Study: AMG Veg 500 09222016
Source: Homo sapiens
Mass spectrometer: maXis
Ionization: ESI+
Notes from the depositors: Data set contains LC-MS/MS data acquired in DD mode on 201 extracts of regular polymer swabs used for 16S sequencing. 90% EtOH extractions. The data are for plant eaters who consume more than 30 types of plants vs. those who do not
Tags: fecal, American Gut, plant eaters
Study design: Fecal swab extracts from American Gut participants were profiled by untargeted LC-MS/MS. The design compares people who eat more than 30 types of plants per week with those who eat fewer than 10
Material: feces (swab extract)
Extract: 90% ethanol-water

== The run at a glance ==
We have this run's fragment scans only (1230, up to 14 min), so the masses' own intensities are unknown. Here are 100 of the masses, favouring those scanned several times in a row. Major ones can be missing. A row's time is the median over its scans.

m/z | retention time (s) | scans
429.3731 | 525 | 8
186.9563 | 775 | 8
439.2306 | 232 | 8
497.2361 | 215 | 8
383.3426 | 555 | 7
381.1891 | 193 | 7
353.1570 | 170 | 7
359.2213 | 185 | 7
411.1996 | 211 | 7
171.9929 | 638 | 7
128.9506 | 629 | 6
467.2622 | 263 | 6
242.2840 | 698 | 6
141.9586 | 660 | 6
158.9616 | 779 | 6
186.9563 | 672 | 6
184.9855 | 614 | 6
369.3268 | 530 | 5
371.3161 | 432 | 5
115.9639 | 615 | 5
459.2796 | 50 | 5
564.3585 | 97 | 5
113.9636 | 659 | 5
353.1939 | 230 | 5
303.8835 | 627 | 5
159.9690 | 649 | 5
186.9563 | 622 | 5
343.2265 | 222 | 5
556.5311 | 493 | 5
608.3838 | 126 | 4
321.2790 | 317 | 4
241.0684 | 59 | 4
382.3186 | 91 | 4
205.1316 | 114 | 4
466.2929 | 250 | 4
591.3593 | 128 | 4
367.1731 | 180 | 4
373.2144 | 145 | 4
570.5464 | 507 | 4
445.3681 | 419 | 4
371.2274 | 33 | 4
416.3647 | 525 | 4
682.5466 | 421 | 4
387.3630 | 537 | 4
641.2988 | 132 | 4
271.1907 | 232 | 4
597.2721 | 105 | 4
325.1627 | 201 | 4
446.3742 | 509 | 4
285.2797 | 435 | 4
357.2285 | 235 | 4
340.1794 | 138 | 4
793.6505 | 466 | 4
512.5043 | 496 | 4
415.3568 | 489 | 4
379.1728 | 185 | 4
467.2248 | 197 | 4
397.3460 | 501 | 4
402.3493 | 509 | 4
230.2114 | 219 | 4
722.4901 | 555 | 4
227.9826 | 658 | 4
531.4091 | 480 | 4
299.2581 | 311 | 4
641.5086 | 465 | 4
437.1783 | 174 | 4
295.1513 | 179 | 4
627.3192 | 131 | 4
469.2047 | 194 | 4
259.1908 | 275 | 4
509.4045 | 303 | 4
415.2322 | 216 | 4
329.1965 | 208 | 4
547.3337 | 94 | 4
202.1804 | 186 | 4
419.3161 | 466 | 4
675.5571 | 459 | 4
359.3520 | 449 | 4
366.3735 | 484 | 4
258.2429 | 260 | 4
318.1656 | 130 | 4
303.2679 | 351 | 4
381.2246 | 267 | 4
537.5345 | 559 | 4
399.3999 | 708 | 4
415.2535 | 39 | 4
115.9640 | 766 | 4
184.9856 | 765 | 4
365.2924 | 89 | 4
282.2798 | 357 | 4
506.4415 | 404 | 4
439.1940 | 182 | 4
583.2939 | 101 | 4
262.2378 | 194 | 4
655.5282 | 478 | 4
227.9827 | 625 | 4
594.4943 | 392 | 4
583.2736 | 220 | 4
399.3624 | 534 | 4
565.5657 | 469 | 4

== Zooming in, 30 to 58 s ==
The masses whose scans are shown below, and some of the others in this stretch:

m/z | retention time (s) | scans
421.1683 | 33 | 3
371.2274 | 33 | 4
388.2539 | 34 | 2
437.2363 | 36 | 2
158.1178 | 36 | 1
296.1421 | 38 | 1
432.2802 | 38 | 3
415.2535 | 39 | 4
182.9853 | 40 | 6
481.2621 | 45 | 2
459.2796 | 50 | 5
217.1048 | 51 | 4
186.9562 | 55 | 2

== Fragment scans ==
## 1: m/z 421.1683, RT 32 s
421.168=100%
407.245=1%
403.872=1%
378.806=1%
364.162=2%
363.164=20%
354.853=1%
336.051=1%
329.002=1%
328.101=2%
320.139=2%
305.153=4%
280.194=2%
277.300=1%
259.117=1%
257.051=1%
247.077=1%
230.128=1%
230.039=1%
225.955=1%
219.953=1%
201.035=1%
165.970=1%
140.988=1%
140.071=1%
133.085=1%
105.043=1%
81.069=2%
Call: By mass alone: 140.071 C7H10NO2+, 81.069 C6H9+. Ranked ion formulas (unconfirmed): C23H25N4O2S+ 0.11.

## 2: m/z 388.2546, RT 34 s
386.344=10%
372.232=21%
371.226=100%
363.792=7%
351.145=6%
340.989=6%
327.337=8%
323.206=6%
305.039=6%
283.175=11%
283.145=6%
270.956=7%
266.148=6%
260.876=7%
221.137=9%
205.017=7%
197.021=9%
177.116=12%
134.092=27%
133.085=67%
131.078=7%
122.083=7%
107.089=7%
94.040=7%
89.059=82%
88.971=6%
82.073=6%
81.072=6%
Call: Likely Octaethylene glycol, OCCOCCOCCOCCOCCOCCOCCOCCO (C16H34O9, [M+NH4]+).
Possible structures for C16H34O9 [M+NH4]+ (probability):
  Octaethylene glycol, OCCOCCOCCOCCOCCOCCOCCOCCO: 83%
  not listed: 17%
Peak assignments:
  m/z 371.226 C16H35O9+ (NH3 lost)
  m/z 323.206 C15H31O7+
  m/z 283.175 C12H27O7+ from *OCCOCCOCCOCCOCCOCCO
  m/z 177.116 C11H15NO+•
  m/z 133.085 C6H13O3+ from *CCOCCOCCO
  m/z 89.059 C4H9O2+ from *CCOCCO

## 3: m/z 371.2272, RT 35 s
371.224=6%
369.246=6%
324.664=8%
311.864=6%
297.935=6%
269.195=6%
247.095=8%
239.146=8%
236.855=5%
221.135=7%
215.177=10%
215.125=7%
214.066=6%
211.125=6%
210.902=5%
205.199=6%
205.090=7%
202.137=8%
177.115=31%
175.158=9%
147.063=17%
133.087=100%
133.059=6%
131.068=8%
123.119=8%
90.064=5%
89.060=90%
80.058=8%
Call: Appears at about the same time as scan 2, and the two masses fit one molecule, C16H34O9, as [M+NH4]+ there and [M+H]+ here. That would make the ion C16H35O9+.
Peak assignments:
  m/z 371.224 precursor
  m/z 133.087 C6H13O3+
  m/z 89.060 C4H9O2+

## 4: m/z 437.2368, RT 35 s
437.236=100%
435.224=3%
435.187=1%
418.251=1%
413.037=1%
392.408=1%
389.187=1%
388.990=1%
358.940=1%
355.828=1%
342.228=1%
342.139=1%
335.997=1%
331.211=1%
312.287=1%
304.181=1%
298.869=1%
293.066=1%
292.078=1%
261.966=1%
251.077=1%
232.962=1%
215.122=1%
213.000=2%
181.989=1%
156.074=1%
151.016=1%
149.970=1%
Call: Ion formula probably C18H38NaO10+. This ion alone may not settle the call.

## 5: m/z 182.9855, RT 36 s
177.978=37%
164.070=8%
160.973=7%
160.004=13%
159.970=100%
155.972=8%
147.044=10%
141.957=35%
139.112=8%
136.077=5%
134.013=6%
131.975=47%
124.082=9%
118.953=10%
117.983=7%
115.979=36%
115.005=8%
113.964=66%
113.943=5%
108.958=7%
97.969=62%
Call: Reads as inorganic or metal-containing ion.

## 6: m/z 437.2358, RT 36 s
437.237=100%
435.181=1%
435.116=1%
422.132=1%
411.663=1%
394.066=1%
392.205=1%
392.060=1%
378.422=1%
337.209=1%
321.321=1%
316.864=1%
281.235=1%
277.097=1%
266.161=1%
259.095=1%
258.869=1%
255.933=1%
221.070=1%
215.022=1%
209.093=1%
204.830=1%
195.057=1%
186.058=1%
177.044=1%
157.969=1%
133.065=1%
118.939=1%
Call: Composition C18H38NaO10+; not identified further. This ion alone may not settle the call.

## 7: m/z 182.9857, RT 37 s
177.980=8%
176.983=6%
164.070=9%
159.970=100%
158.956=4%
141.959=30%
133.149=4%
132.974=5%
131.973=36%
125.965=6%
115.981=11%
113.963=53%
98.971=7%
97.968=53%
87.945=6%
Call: Reads as inorganic or metal-containing ion.

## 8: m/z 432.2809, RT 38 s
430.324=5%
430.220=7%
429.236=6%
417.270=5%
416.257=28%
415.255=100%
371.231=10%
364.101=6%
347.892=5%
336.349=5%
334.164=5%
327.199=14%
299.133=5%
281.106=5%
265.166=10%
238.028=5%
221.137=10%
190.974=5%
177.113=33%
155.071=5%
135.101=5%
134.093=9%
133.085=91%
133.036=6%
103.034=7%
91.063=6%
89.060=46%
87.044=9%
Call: Ion formula probably C18H42NO10+. This scan alone may not settle the call.

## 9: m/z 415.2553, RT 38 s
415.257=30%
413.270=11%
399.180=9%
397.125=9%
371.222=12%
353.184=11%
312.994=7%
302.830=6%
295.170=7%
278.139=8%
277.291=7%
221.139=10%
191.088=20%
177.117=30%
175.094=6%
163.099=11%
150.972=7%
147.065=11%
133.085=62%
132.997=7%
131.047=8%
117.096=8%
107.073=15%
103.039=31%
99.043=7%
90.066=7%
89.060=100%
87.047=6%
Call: Likely Nonaethylene glycol, OCCOCCOCCOCCOCCOCCOCCOCCOCCO (C18H38O10, [M+H]+).

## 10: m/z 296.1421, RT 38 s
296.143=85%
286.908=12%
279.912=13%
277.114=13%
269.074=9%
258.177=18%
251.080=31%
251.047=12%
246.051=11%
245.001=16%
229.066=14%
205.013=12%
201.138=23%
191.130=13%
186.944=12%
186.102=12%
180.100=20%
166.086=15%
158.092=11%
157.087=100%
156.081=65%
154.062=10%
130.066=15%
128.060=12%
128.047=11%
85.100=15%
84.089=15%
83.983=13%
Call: Composition C14H22N3O2S+; not identified further.

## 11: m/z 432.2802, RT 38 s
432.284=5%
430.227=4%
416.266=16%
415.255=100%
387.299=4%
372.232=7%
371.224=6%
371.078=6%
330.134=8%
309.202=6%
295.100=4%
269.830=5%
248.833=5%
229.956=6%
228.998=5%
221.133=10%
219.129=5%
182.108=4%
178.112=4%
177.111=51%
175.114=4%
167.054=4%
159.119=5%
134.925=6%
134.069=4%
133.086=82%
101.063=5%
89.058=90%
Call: Elutes with scan 9, and together they fit one molecule, C18H38O10, as [M+H]+ there and [M+NH4]+ here. The ion is then C18H42NO10+.
Peak assignments:
  m/z 432.284 precursor
  m/z 415.255 C18H39O10+ (NH3 lost)
  m/z 221.133 C17H17+
  m/z 177.111 C8H17O4+
  m/z 133.086 C6H13O3+

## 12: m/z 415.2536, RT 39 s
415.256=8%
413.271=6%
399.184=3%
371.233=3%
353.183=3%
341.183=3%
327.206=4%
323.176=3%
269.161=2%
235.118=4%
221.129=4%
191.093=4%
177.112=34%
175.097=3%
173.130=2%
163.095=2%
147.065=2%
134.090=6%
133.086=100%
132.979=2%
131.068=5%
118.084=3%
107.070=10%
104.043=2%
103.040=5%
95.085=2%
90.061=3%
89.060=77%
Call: Tentatively Nonaethylene glycol, OCCOCCOCCOCCOCCOCCOCCOCCOCCO (C18H38O10, [M+H]+). Class: Organooxygen compounds.
Possible structures for C18H38O10 [M+H]+ (probability):
  Nonaethylene glycol, OCCOCCOCCOCCOCCOCCOCCOCCOCCO: 56%
  not listed: 44%
Peak assignments:
  m/z 415.256 precursor
  m/z 177.112 C8H17O4+
  m/z 133.086 C6H13O3+
  m/z 107.070 C4H11O3+
  m/z 103.040 C4H7O3+
  m/z 89.060 C4H9O2+

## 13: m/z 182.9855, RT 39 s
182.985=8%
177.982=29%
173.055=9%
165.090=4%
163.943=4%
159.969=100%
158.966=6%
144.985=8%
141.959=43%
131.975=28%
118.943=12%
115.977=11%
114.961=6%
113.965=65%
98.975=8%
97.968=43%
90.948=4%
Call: Reads as inorganic or metal-containing ion.

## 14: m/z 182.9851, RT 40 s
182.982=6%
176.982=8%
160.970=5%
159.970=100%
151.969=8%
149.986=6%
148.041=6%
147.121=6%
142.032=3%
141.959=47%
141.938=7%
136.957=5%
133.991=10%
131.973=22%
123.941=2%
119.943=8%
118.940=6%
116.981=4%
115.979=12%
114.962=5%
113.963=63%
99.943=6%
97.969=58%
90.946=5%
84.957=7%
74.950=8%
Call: Reads as inorganic or metal-containing ion.

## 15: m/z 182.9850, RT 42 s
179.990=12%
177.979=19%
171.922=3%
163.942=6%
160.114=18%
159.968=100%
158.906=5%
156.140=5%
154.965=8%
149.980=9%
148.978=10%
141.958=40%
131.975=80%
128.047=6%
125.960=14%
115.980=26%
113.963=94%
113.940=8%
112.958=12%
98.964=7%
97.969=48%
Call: Reads as inorganic or metal-containing ion.

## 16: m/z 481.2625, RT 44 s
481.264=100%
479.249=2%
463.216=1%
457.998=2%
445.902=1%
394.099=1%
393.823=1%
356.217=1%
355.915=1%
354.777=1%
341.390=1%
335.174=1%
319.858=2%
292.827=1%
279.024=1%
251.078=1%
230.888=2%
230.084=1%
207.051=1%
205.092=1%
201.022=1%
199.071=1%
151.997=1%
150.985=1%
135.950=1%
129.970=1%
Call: Composition C20H42NaO11+; not identified further. This ion alone may not settle the call.

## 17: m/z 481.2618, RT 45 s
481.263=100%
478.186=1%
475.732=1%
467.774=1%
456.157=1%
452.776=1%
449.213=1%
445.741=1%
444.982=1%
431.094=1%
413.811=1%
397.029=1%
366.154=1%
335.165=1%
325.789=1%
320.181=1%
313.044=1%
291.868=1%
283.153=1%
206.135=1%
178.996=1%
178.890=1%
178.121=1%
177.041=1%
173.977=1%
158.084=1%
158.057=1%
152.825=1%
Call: Composition C20H42NaO11+; not identified further. This ion alone may not settle the call.

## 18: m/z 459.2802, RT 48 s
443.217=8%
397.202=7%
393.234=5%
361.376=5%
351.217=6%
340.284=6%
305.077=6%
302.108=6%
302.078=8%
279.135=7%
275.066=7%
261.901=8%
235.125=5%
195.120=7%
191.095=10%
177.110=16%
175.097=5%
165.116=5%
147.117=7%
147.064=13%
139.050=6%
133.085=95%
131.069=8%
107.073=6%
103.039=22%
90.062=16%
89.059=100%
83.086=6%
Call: Likely decaethylene glycol, OCCOCCOCCOCCOCCOCCOCCOCCOCCOCCO (C20H42O11, [M+H]+).
Possible structures for C20H42O11 [M+H]+ (probability):
  decaethylene glycol, OCCOCCOCCOCCOCCOCCOCCOCCOCCOCCO: 83%
  not listed: 17%
Peak assignments:
  m/z 175.097 C8H15O4+
  m/z 147.117 C11H15+
  m/z 147.064 C6H11O4+
  m/z 133.085 C6H13O3+ from *CCOCCOCCO
  m/z 131.069 C6H11O3+
  m/z 103.039 C4H7O3+
  m/z 89.059 C4H9O2+ from *CCOCCO
  m/z 83.086 C6H11+

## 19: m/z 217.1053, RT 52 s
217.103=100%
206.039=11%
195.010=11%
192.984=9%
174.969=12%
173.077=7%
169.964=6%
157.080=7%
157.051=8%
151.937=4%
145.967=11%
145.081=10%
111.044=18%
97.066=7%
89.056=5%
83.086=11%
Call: By mass alone: 111.044 C6H7O2+.

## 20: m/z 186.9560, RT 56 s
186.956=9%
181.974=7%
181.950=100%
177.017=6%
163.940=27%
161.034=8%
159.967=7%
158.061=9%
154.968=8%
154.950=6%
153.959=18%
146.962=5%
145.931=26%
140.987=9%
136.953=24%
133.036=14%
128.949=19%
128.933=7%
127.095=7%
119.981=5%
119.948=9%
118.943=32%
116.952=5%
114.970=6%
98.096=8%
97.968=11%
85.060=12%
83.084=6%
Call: Reads as inorganic or metal-containing ion.

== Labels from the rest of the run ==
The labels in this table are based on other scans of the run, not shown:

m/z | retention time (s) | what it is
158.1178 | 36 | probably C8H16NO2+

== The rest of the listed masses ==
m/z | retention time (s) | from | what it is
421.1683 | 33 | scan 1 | unknown
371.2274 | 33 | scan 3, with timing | probably [M+H]+ of the molecule that gives 388.2539 (likely Octaethylene glycol), usually a lab contaminant
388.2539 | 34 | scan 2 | likely Octaethylene glycol, C16H34O9 [M+NH4]+, usually a lab contaminant
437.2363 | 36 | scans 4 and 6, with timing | probably [M+Na]+ of the molecule that gives 415.2535 (likely Nonaethylene glycol), usually a lab contaminant
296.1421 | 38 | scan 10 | probably C14H22N3O2S+
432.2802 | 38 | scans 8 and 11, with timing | probably [M+NH4]+ of the molecule that gives 415.2535 (likely Nonaethylene glycol), usually a lab contaminant
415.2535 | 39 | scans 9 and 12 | likely Nonaethylene glycol, C18H38O10 [M+H]+, usually a lab contaminant
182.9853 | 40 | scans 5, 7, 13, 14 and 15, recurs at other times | probably an inorganic or metal-containing ion (perhaps background, or a peak's tail)
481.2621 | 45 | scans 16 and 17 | probably C20H42NaO11+
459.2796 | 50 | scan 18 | likely decaethylene glycol, C20H42O11 [M+H]+, usually a lab contaminant
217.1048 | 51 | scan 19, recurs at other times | unknown (perhaps background, or a peak's tail)
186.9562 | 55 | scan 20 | probably an inorganic or metal-containing ion

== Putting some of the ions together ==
- At 34 s, 2 masses probably come from one molecule, likely Octaethylene glycol (C16H34O9), usually a lab contaminant: 388.2539 [M+NH4]+ and 371.2274 [M+H]+.
- At 39 s, 3 masses probably come from one molecule, likely Nonaethylene glycol (C18H38O10), usually a lab contaminant: 415.2535 [M+H]+, 437.2363 [M+Na]+ and 432.2802 [M+NH4]+.